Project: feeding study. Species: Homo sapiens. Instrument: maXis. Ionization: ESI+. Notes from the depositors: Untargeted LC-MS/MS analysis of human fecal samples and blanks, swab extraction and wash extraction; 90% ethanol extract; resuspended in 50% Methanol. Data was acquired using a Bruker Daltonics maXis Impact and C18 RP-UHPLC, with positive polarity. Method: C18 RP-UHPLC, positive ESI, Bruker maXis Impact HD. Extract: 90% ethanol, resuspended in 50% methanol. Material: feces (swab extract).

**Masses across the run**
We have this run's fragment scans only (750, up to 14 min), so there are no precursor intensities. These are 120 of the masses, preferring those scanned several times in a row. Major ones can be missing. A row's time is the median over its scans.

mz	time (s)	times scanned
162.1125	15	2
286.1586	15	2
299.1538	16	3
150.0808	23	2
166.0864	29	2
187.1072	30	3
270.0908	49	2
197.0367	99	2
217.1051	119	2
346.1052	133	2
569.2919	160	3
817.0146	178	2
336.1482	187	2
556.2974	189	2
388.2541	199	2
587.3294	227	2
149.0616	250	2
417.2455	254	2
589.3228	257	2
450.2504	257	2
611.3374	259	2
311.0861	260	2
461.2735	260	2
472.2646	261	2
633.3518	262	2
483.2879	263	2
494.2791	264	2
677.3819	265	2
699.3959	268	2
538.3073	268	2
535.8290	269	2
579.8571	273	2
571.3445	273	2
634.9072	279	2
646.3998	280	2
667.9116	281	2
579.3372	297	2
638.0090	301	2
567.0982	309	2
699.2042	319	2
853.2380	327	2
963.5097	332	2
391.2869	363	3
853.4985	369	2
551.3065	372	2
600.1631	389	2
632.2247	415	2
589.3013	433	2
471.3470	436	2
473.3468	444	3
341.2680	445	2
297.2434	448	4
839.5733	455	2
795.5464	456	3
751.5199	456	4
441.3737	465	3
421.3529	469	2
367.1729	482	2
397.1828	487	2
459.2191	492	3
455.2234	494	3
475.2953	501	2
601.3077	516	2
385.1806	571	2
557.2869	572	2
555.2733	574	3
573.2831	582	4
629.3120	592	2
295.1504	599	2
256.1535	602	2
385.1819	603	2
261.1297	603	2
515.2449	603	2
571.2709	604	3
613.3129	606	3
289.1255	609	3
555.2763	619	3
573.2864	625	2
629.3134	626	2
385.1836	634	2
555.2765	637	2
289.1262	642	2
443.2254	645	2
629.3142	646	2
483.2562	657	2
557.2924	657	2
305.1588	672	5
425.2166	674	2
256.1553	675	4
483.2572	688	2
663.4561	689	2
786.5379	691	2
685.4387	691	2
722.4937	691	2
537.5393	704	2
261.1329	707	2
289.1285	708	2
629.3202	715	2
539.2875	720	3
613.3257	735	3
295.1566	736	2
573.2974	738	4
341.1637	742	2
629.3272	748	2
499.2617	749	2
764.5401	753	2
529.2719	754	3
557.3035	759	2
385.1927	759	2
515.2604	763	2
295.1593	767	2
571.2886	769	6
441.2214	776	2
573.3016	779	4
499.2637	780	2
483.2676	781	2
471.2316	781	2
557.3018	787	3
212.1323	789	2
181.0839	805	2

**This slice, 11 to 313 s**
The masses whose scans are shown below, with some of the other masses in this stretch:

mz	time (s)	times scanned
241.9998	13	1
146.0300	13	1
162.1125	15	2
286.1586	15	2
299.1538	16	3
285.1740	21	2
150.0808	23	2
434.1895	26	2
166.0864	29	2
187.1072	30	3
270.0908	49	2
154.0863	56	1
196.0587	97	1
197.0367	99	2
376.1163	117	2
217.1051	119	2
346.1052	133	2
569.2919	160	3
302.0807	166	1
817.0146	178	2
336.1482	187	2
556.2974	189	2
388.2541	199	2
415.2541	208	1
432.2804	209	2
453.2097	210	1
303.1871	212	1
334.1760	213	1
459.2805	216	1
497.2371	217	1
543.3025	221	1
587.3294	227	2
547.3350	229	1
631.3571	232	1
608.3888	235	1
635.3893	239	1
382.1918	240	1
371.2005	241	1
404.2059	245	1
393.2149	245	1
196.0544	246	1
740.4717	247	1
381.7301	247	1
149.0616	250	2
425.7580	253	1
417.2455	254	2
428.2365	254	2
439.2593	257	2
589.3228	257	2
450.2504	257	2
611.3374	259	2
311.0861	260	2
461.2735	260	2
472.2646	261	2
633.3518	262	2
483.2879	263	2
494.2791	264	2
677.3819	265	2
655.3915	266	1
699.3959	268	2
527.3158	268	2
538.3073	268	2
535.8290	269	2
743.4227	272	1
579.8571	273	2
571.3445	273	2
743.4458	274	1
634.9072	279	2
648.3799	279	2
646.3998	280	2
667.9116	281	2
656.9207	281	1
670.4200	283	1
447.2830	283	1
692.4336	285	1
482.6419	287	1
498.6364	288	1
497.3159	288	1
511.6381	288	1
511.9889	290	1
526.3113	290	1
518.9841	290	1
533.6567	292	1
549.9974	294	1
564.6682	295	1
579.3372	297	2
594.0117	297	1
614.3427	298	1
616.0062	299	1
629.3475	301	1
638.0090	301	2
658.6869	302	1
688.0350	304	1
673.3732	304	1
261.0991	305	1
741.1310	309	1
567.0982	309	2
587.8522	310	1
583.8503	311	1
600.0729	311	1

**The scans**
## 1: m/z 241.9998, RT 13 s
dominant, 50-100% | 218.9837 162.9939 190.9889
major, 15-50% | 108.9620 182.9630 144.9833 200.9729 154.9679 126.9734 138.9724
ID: Reads as inorganic or metal-containing ion.

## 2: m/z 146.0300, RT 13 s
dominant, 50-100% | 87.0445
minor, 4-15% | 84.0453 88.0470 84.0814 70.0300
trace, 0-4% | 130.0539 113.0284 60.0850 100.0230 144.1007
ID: Unassigned.

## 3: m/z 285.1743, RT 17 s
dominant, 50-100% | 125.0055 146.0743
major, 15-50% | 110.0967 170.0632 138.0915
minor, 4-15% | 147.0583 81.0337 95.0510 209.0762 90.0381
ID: [M+H]+ of C13H24N4OS, probably CN=C(NC)NCCSCc1ccc(CN(C)C)o1.
Fragment ions:
  m/z 170.0632 C8H12NOS+ (piece *SCc1ccc(CN(C)C)o1)
  m/z 147.0583 C5H11N2OS+
  m/z 146.0743 C5H12N3S+ (piece *SCCNC(=NC)NC)
  m/z 138.0915 C8H12NO+ (piece *Cc1ccc(CN(C)C)o1)
  m/z 125.0055 C6H5OS+
  m/z 110.0967 C7H12N+
  m/z 95.0510 C6H7O+
  m/z 90.0381 C3H8NS+
  m/z 81.0337 C5H5O+
Candidates for C13H24N4OS [M+H]+, with the chance of each:
  CN=C(NC)NCCSCc1ccc(CN(C)C)o1 0.71
  CNC(=CN)NCCSCc1ccc(CN(C)C)o1 0.03
  none of these 0.26

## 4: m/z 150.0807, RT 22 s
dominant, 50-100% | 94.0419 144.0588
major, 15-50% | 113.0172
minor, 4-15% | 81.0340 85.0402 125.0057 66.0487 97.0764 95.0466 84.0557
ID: By mass alone: 85.0402 C3H5N2O+.

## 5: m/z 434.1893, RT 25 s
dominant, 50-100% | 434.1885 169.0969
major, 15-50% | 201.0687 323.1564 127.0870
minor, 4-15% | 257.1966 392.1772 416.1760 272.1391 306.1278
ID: C17H32N5O4S2+; most likely C17H31N5O4S2 as [M+H]+. No structure assigned.
Fragment ions:
  m/z 434.1885 C17H32N5O4S2+ (precursor)
  m/z 416.1760 C17H30N5O3S2+
  m/z 392.1772 C15H30N5O3S2+
  m/z 306.1278 C15H20N3O2S+
  m/z 169.0969 C8H13N2O2+
  m/z 127.0870 C6H11N2O+

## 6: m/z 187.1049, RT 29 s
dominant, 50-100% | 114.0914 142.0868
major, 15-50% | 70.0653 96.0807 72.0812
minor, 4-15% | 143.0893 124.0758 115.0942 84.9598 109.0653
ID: By mass alone: 72.0812 C4H10N+.

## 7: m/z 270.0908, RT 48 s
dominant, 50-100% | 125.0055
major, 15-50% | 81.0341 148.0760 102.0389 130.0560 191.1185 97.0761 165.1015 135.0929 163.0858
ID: Ion formula probably C11H16N3O3S+.
Fragment ions:
  m/z 191.1185 C11H15N2O+
  m/z 165.1015 C9H13N2O+
  m/z 163.0858 C9H11N2O+
  m/z 148.0760 C9H10NO+
  m/z 135.0929 C8H11N2+
  m/z 125.0055 C6H5OS+
  m/z 102.0389 C4H8NS+
  m/z 97.0761 C5H9N2+
  m/z 81.0341 C5H5O+

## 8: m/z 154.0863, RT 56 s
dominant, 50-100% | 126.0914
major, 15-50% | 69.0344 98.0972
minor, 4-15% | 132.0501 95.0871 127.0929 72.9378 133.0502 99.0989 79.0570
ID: [M+H-H2O]+ of C8H13NO3, probably Levetiracetam acid, CCC(C(=O)O)N1CCCC1=O.
Fragment ions:
  m/z 126.0914 C7H12NO+
  m/z 98.0972 C6H12N+
  m/z 95.0871 C7H11+
  m/z 69.0344 C4H5O+
Candidates for C8H13NO3 [M+H-H2O]+, with the chance of each:
  Levetiracetam acid, CCC(C(=O)O)N1CCCC1=O 0.78
  none of these 0.22

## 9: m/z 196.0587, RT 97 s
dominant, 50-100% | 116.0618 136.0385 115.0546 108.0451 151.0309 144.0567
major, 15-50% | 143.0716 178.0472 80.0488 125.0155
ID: Composition C9H10NO4+; not identified further. This scan alone may not settle the call.

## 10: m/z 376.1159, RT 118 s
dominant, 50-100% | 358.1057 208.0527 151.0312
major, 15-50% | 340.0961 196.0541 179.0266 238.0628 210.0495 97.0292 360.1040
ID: C16H23ClNO7+; most likely C16H22ClNO7 as [M+H]+. No structure assigned.
Fragment ions:
  m/z 358.1057 C16H21ClNO6+
  m/z 340.0961 C16H19ClNO5+
  m/z 238.0628 C12H13ClNO2+
  m/z 208.0527 C11H11ClNO+
  m/z 196.0541 C10H11ClNO+
  m/z 179.0266 C10H8ClO+
  m/z 151.0312 C9H8Cl+
  m/z 97.0292 C5H5O2+

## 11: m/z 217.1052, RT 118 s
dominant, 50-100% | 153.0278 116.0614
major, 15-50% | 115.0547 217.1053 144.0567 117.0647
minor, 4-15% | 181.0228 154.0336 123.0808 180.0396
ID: No confident match or formula.

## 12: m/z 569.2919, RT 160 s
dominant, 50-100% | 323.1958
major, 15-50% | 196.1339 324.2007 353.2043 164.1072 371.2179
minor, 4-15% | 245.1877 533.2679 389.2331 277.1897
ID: Mass differences fit C12H20O10 to 245.1877. Ranked ion formulas (unconfirmed): C24H45N2O13+, score 0.17.

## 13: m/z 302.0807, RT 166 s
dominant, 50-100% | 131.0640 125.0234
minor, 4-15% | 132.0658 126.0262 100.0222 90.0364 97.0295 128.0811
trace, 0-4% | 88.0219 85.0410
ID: [M+H]+ of C11H15N3O5S, probably CNC(=C[N+](=O)[O-])NCCSCc1ccc(C(=O)O)o1.
Fragment ions:
  m/z 131.0640 C5H11N2S+
  m/z 128.0811 C5H10N3O+
  m/z 125.0234 C6H5O3+ (piece *Cc1ccc(C(=O)O)o1)
  m/z 100.0222 C4H6NS+
  m/z 97.0295 C5H5O2+
  m/z 90.0364 C3H8NS+
Candidates for C11H15N3O5S [M+H]+, with the chance of each:
  CNC(=C[N+](=O)[O-])NCCSCc1ccc(C(=O)O)o1 0.74
  none of these 0.26

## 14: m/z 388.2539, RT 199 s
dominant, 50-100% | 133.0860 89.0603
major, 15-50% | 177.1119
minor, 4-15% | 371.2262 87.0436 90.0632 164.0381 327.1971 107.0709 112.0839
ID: [M+NH4]+ of C16H34O9, probably Octaethylene glycol, OCCOCCOCCOCCOCCOCCOCCOCCO. Likely class: Organooxygen compounds.
Fragment ions:
  m/z 371.2262 C16H35O9+
  m/z 177.1119 C8H17O4+ (piece *CCOCCOCCOCCO)
  m/z 133.0860 C6H13O3+ (piece *CCOCCOCCO)
  m/z 107.0709 C4H11O3+ (piece *OCCOCCO)
  m/z 89.0603 C4H9O2+ (piece *CCOCCO)
  m/z 87.0436 C4H7O2+
Candidates for C16H34O9 [M+NH4]+, with the chance of each:
  Octaethylene glycol, OCCOCCOCCOCCOCCOCCOCCOCCO 0.88
  none of these 0.12

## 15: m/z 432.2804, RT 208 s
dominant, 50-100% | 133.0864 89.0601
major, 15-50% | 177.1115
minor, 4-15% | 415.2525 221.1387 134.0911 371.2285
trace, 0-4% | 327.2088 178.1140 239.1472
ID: [M+NH4]+ of C18H38O10, probably Nonaethylene glycol, OCCOCCOCCOCCOCCOCCOCCOCCOCCO.
Fragment ions:
  m/z 415.2525 C18H39O10+
  m/z 371.2285 C16H35O9+ (piece *OCCOCCOCCOCCOCCOCCOCCOCCO)
  m/z 221.1387 C10H21O5+ (piece *CCOCCOCCOCCOCCO)
  m/z 177.1115 C8H17O4+ (piece *CCOCCOCCOCCO)
  m/z 133.0864 C6H13O3+ (piece *CCOCCOCCO)
  m/z 89.0601 C4H9O2+ (piece *CCOCCO)
Candidates for C18H38O10 [M+NH4]+, with the chance of each:
  Nonaethylene glycol, OCCOCCOCCOCCOCCOCCOCCOCCOCCO 0.86
  none of these 0.14

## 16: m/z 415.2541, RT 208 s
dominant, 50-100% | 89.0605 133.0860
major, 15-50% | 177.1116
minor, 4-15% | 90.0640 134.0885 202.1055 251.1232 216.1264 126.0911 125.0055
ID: Appears at about the same time as scan 15, and together they fit one molecule, C18H38O10, as [M+NH4]+ there and [M+H]+ here. [M+H]+ of C18H38O10, probably Nonaethylene glycol, OCCOCCOCCOCCOCCOCCOCCOCCOCCO.
Fragment ions:
  m/z 177.1116 C8H17O4+ (piece *CCOCCOCCOCCO)
  m/z 133.0860 C6H13O3+ (piece *CCOCCOCCO)
  m/z 89.0605 C4H9O2+ (piece *CCOCCO)
Candidates for C18H38O10 [M+H]+, with the chance of each:
  Nonaethylene glycol, OCCOCCOCCOCCOCCOCCOCCOCCOCCO 0.90
  none of these 0.10

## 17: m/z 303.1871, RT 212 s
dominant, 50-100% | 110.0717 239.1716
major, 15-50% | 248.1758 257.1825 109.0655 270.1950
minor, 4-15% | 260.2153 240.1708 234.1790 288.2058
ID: Mass differences fit CH2O2 to 257.1825, CH2O2 + H2O to 239.1716.

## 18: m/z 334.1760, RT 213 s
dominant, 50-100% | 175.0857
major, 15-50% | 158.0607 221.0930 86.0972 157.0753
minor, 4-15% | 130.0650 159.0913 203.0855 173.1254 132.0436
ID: C17H24N3O4+; most likely C17H23N3O4 as [M+H]+. No structure assigned.
Fragment ions:
  m/z 221.0930 C11H13N2O3+
  m/z 203.0855 C16H11+
  m/z 175.0857 C10H11N2O+
  m/z 159.0913 C10H11N2+
  m/z 158.0607 C10H8NO+
  m/z 157.0753 C10H9N2+
  m/z 132.0436 C8H6NO+
  m/z 130.0650 C9H8N+
  m/z 86.0972 C5H12N+
Candidates for C17H23N3O4 [M+H]+, with the chance of each:
  CC(C)CC(NC(=O)C(N)CC1C(=O)Nc2ccccc21)C(=O)O 0.11
  CC(C)CC(N)C(=O)NC(CC1C(=O)Nc2ccccc21)C(=O)O (in silico) 0.04
  none of these 0.85

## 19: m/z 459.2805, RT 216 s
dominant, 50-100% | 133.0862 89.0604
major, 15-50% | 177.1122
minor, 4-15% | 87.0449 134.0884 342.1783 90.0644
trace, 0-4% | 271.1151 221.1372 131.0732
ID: [M+H]+ of C20H42O11, probably decaethylene glycol, OCCOCCOCCOCCOCCOCCOCCOCCOCCOCCO.
Fragment ions:
  m/z 177.1122 C8H17O4+ (piece *CCOCCOCCOCCO)
  m/z 133.0862 C6H13O3+ (piece *CCOCCOCCO)
  m/z 89.0604 C4H9O2+ (piece *CCOCCO)
  m/z 87.0449 C4H7O2+
Candidates for C20H42O11 [M+H]+, with the chance of each:
  decaethylene glycol, OCCOCCOCCOCCOCCOCCOCCOCCOCCOCCO 0.89
  none of these 0.11

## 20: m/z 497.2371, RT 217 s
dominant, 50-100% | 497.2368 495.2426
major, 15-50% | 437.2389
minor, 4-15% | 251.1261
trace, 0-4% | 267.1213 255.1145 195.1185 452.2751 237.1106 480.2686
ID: Elutes with scan 19, and the two masses fit one molecule, C20H42O11, as [M+H]+ there and [M+K]+ here. That would make the ion C20H42KO11+.

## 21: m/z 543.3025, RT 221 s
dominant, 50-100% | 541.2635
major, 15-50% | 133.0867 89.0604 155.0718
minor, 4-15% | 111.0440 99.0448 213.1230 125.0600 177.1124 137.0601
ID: Ion formula probably C24H47O13+.
Fragment ions:
  m/z 177.1124 C8H17O4+
  m/z 155.0718 C8H11O3+
  m/z 137.0601 C8H9O2+
  m/z 133.0867 C6H13O3+
  m/z 125.0600 C7H9O2+
  m/z 111.0440 C6H7O2+
  m/z 99.0448 C5H7O2+
  m/z 89.0604 C4H9O2+
Candidates for C24H46O13 [M+H]+, with the chance of each:
  O=C(CCCCC(=O)OCCOCCOCCOCCOCCO)OCCOCCOCCOCCO (in silico) 0.09
  OCCOCCOCCOCCOCCOC=COC=COCCOCCOCCOCCOCCO (in silico) 0.03
  none of these 0.88

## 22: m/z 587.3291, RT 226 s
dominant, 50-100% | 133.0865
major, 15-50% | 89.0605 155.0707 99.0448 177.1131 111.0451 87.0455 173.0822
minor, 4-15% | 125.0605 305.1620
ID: C26H51O14+; most likely C26H50O14 as [M+H]+. No structure assigned.
Fragment ions:
  m/z 305.1620 C14H25O7+
  m/z 177.1131 C8H17O4+
  m/z 173.0822 C8H13O4+
  m/z 155.0707 C8H11O3+
  m/z 133.0865 C6H13O3+
  m/z 125.0605 C7H9O2+
  m/z 111.0451 C6H7O2+
  m/z 99.0448 C5H7O2+
  m/z 89.0605 C4H9O2+
  m/z 87.0455 C4H7O2+

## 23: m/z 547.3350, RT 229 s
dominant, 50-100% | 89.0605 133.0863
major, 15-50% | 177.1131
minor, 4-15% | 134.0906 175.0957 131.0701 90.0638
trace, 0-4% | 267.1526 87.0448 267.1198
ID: [M+H]+ of C24H50O13, probably dodecaethylene glycol, OCCOCCOCCOCCOCCOCCOCCOCCOCCOCCOCCOCCO.
Fragment ions:
  m/z 177.1131 C8H17O4+ (piece *CCOCCOCCOCCO)
  m/z 175.0957 C8H15O4+
  m/z 133.0863 C6H13O3+ (piece *CCOCCOCCO)
  m/z 131.0701 C6H11O3+
  m/z 89.0605 C4H9O2+ (piece *CCOCCO)
Candidates for C24H50O13 [M+H]+, with the chance of each:
  dodecaethylene glycol, OCCOCCOCCOCCOCCOCCOCCOCCOCCOCCOCCOCCO 0.81
  none of these 0.19

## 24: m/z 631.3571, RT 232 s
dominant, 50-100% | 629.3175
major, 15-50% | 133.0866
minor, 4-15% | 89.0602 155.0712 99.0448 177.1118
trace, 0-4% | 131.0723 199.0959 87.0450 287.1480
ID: Ion formula probably C28H55O15+. This scan alone may not settle the call. Some main peaks are unassigned, so the spectrum may be mixed.

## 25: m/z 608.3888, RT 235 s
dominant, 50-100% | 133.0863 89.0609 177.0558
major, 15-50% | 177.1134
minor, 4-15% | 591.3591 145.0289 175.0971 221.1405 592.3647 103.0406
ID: [M+NH4]+ of C26H54O14, probably HO-PEG13-OH, OCCOCCOCCOCCOCCOCCOCCOCCOCCOCCOCCOCCOCCO. Likely class: Organooxygen compounds.
Fragment ions:
  m/z 591.3591 C26H55O14+
  m/z 221.1405 C10H21O5+ (piece *CCOCCOCCOCCOCCO)
  m/z 177.1134 C8H17O4+ (piece *CCOCCOCCOCCO)
  m/z 177.0558 C10H9O3+
  m/z 175.0971 C8H15O4+
  m/z 145.0289 C9H5O2+
  m/z 133.0863 C6H13O3+ (piece *CCOCCOCCO)
  m/z 103.0406 C4H7O3+
  m/z 89.0609 C4H9O2+ (piece *CCOCCO)
Candidates for C26H54O14 [M+NH4]+, with the chance of each:
  HO-PEG13-OH, OCCOCCOCCOCCOCCOCCOCCOCCOCCOCCOCCOCCOCCO 0.80
  none of these 0.20

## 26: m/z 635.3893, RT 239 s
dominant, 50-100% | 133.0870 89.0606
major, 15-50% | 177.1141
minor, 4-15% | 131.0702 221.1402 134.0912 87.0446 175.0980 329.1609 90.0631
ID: [M+H]+ of C28H58O15, probably HO-PEG14-OH, OCCOCCOCCOCCOCCOCCOCCOCCOCCOCCOCCOCCOCCOCCO.
Fragment ions:
  m/z 329.1609 C16H25O7+
  m/z 221.1402 C10H21O5+ (piece *CCOCCOCCOCCOCCO)
  m/z 177.1141 C8H17O4+ (piece *CCOCCOCCOCCO)
  m/z 175.0980 C8H15O4+
  m/z 133.0870 C6H13O3+ (piece *CCOCCOCCO)
  m/z 131.0702 C6H11O3+
  m/z 89.0606 C4H9O2+ (piece *CCOCCO)
  m/z 87.0446 C4H7O2+
Candidates for C28H58O15 [M+H]+, with the chance of each:
  HO-PEG14-OH, OCCOCCOCCOCCOCCOCCOCCOCCOCCOCCOCCOCCOCCOCCO 0.79
  none of these 0.21

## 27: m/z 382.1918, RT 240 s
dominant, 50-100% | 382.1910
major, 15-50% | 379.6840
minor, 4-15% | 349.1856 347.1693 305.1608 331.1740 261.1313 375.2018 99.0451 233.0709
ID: No confident match or formula.

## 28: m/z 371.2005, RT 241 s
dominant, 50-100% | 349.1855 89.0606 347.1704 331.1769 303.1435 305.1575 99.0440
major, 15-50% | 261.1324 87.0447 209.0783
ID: By mass alone: 89.0606 C4H9O2+, 87.0447 C4H7O2+.

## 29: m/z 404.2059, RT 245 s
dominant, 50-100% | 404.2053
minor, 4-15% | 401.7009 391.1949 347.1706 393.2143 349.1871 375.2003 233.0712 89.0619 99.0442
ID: Ion formula probably C20H31NNaO6+. This ion alone may not settle the call.
Fragment ions:
  m/z 99.0442 C5H7O2+

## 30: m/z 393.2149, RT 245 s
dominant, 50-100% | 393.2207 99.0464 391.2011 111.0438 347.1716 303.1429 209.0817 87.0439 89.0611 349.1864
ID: By mass alone: 89.0611 C4H9O2+, 87.0439 C4H7O2+.

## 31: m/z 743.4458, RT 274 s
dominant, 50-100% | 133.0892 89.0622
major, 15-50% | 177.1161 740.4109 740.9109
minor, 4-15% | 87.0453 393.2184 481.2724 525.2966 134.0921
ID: By mass alone: 87.0453 C4H7O2+.

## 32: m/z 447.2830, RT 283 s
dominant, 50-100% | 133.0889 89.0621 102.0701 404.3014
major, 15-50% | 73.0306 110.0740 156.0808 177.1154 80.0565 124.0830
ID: Unassigned.

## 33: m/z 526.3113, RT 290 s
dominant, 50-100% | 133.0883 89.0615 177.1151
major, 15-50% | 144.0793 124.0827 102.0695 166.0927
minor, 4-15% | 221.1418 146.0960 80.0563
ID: By mass alone: 89.0615 C4H9O2+.

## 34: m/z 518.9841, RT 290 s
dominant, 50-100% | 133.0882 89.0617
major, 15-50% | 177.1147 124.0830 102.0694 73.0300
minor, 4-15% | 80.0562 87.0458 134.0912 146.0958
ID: By mass alone: 89.0617 C4H9O2+, 87.0458 C4H7O2+, 73.0300 C3H5O2+.

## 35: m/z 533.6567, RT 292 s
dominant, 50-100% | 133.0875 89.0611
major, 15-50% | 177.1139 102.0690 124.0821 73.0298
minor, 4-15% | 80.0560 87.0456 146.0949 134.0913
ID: By mass alone: 89.0611 C4H9O2+, 87.0456 C4H7O2+, 73.0298 C3H5O2+.

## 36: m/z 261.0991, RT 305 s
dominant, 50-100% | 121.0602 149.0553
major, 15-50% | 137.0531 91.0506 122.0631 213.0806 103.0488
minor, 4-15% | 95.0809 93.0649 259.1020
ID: Ranked ion formulas (unconfirmed): C10H18N2O4P+, score 0.15.

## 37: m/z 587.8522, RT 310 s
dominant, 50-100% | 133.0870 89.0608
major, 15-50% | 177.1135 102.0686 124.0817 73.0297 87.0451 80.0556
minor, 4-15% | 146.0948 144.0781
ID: By mass alone: 89.0608 C4H9O2+, 87.0451 C4H7O2+, 73.0297 C3H5O2+.

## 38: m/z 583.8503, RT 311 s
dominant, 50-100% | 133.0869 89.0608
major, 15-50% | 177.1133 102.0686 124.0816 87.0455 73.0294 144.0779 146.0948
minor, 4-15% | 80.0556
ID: By mass alone: 89.0608 C4H9O2+, 87.0455 C4H7O2+, 73.0294 C3H5O2+.

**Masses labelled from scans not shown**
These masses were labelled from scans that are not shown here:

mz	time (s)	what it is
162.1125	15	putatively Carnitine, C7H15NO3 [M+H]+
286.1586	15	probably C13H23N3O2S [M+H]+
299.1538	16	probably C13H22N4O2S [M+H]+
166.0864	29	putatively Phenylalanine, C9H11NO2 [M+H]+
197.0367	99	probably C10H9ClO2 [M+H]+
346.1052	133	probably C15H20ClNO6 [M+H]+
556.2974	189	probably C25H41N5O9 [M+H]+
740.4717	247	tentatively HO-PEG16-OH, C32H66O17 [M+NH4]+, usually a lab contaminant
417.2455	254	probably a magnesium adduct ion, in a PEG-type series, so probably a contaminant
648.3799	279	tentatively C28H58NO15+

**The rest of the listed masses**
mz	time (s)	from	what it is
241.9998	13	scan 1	probably an inorganic or metal-containing ion
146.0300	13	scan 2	no label
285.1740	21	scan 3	likely CN=C(NC)NCCSCc1ccc(CN(C)C)o1, C13H24N4OS [M+H]+
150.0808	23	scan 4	no label
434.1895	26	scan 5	probably C17H31N5O4S2 [M+H]+
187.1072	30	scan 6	no label
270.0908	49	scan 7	tentatively C11H16N3O3S+
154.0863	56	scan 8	likely Levetiracetam acid, C8H13NO3 [M+H-H2O]+
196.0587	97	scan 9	probably C9H10NO4+
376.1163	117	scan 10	probably C16H22ClNO7 [M+H]+
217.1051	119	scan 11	no label
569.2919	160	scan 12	no label
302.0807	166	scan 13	likely CNC(=C[N+](=O)[O-])NCCSCc1ccc(C(=O)O)o1, C11H15N3O5S [M+H]+
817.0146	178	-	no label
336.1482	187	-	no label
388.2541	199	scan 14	likely Octaethylene glycol, C16H34O9 [M+NH4]+, usually a lab contaminant
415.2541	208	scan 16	likely Nonaethylene glycol, C18H38O10 [M+H]+, usually a lab contaminant
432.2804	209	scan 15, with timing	probably [M+NH4]+ of the molecule that gives 415.2541 (likely Nonaethylene glycol), usually a lab contaminant
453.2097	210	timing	probably [M+K]+ of the molecule that gives 415.2541 (likely Nonaethylene glycol), usually a lab contaminant
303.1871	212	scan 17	no label
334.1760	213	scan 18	probably C17H23N3O4 [M+H]+
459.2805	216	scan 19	likely decaethylene glycol, C20H42O11 [M+H]+, usually a lab contaminant
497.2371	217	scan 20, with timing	probably [M+K]+ of the molecule that gives 459.2805 (likely decaethylene glycol), usually a lab contaminant
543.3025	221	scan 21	tentatively C24H47O13+
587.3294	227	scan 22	probably C26H50O14 [M+H]+
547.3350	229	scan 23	likely dodecaethylene glycol, C24H50O13 [M+H]+, usually a lab contaminant
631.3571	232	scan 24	tentatively C28H55O15+ (the spectrum may be mixed)
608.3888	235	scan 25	likely HO-PEG13-OH, C26H54O14 [M+NH4]+, usually a lab contaminant
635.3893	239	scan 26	likely HO-PEG14-OH, C28H58O15 [M+H]+, usually a lab contaminant
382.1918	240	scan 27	no label
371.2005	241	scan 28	no label
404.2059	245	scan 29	tentatively C20H31NNaO6+
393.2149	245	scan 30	no label
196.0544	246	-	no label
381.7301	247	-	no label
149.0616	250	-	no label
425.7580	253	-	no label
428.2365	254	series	likely an ethoxylated polymer, one of a series 44.026 Da apart in neutral mass
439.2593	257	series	likely an ethoxylated polymer, one of a series 44.026 Da apart in neutral mass
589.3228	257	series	likely an ethoxylated polymer, one of a series 44.026 Da apart in neutral mass
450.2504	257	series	likely an ethoxylated polymer, one of a series 44.026 Da apart in neutral mass
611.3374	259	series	likely an ethoxylated polymer, one of a series 44.026 Da apart in neutral mass
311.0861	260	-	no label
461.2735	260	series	likely an ethoxylated polymer, one of a series 44.026 Da apart in neutral mass
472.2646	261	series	likely an ethoxylated polymer, one of a series 44.026 Da apart in neutral mass
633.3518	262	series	likely an ethoxylated polymer, one of a series 44.026 Da apart in neutral mass
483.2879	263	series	likely an ethoxylated polymer, one of a series 44.026 Da apart in neutral mass
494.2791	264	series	likely an ethoxylated polymer, one of a series 44.026 Da apart in neutral mass
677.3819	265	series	likely an ethoxylated polymer, one of a series 44.026 Da apart in neutral mass
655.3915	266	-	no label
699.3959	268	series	likely an ethoxylated polymer, one of a series 44.026 Da apart in neutral mass
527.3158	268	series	likely an ethoxylated polymer, one of a series 44.026 Da apart in neutral mass
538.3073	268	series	likely an ethoxylated polymer, one of a series 44.026 Da apart in neutral mass
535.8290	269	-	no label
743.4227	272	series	likely an ethoxylated polymer, one of a series 44.026 Da apart in neutral mass
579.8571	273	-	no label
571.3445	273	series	likely an ethoxylated polymer, one of a series 44.026 Da apart in neutral mass
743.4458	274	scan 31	no label
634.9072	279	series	likely an ethoxylated polymer, one of a series 44.026 Da apart in neutral mass
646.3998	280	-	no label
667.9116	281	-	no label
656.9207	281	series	likely an ethoxylated polymer, one of a series 44.026 Da apart in neutral mass
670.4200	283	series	likely an ethoxylated polymer, one of a series 44.026 Da apart in neutral mass
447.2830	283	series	likely an ethoxylated polymer, one of a series 44.026 Da apart in neutral mass
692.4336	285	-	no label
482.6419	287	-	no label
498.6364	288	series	likely an ethoxylated polymer, one of a series 44.026 Da apart in neutral mass
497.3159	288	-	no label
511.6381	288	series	likely an ethoxylated polymer, one of a series 44.026 Da apart in neutral mass
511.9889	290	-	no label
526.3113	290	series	likely an ethoxylated polymer, one of a series 44.026 Da apart in neutral mass
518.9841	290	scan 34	no label
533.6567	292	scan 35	no label
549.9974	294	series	likely an ethoxylated polymer, one of a series 44.026 Da apart in neutral mass
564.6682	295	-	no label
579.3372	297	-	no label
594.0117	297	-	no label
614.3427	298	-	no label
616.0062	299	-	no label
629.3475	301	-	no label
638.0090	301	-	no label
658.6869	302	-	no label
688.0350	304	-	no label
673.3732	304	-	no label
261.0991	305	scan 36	no label
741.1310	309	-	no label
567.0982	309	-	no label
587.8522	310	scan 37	no label
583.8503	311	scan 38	no label
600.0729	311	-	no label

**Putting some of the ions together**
- At 208 s, 3 masses probably come from one molecule, likely Nonaethylene glycol (C18H38O10), usually a lab contaminant: 415.2541 [M+H]+, 432.2804 [M+NH4]+ and 453.2097 [M+K]+.
- At 216 s, 2 masses probably come from one molecule, likely decaethylene glycol (C20H42O11), usually a lab contaminant: 459.2805 [M+H]+ and 497.2371 [M+K]+.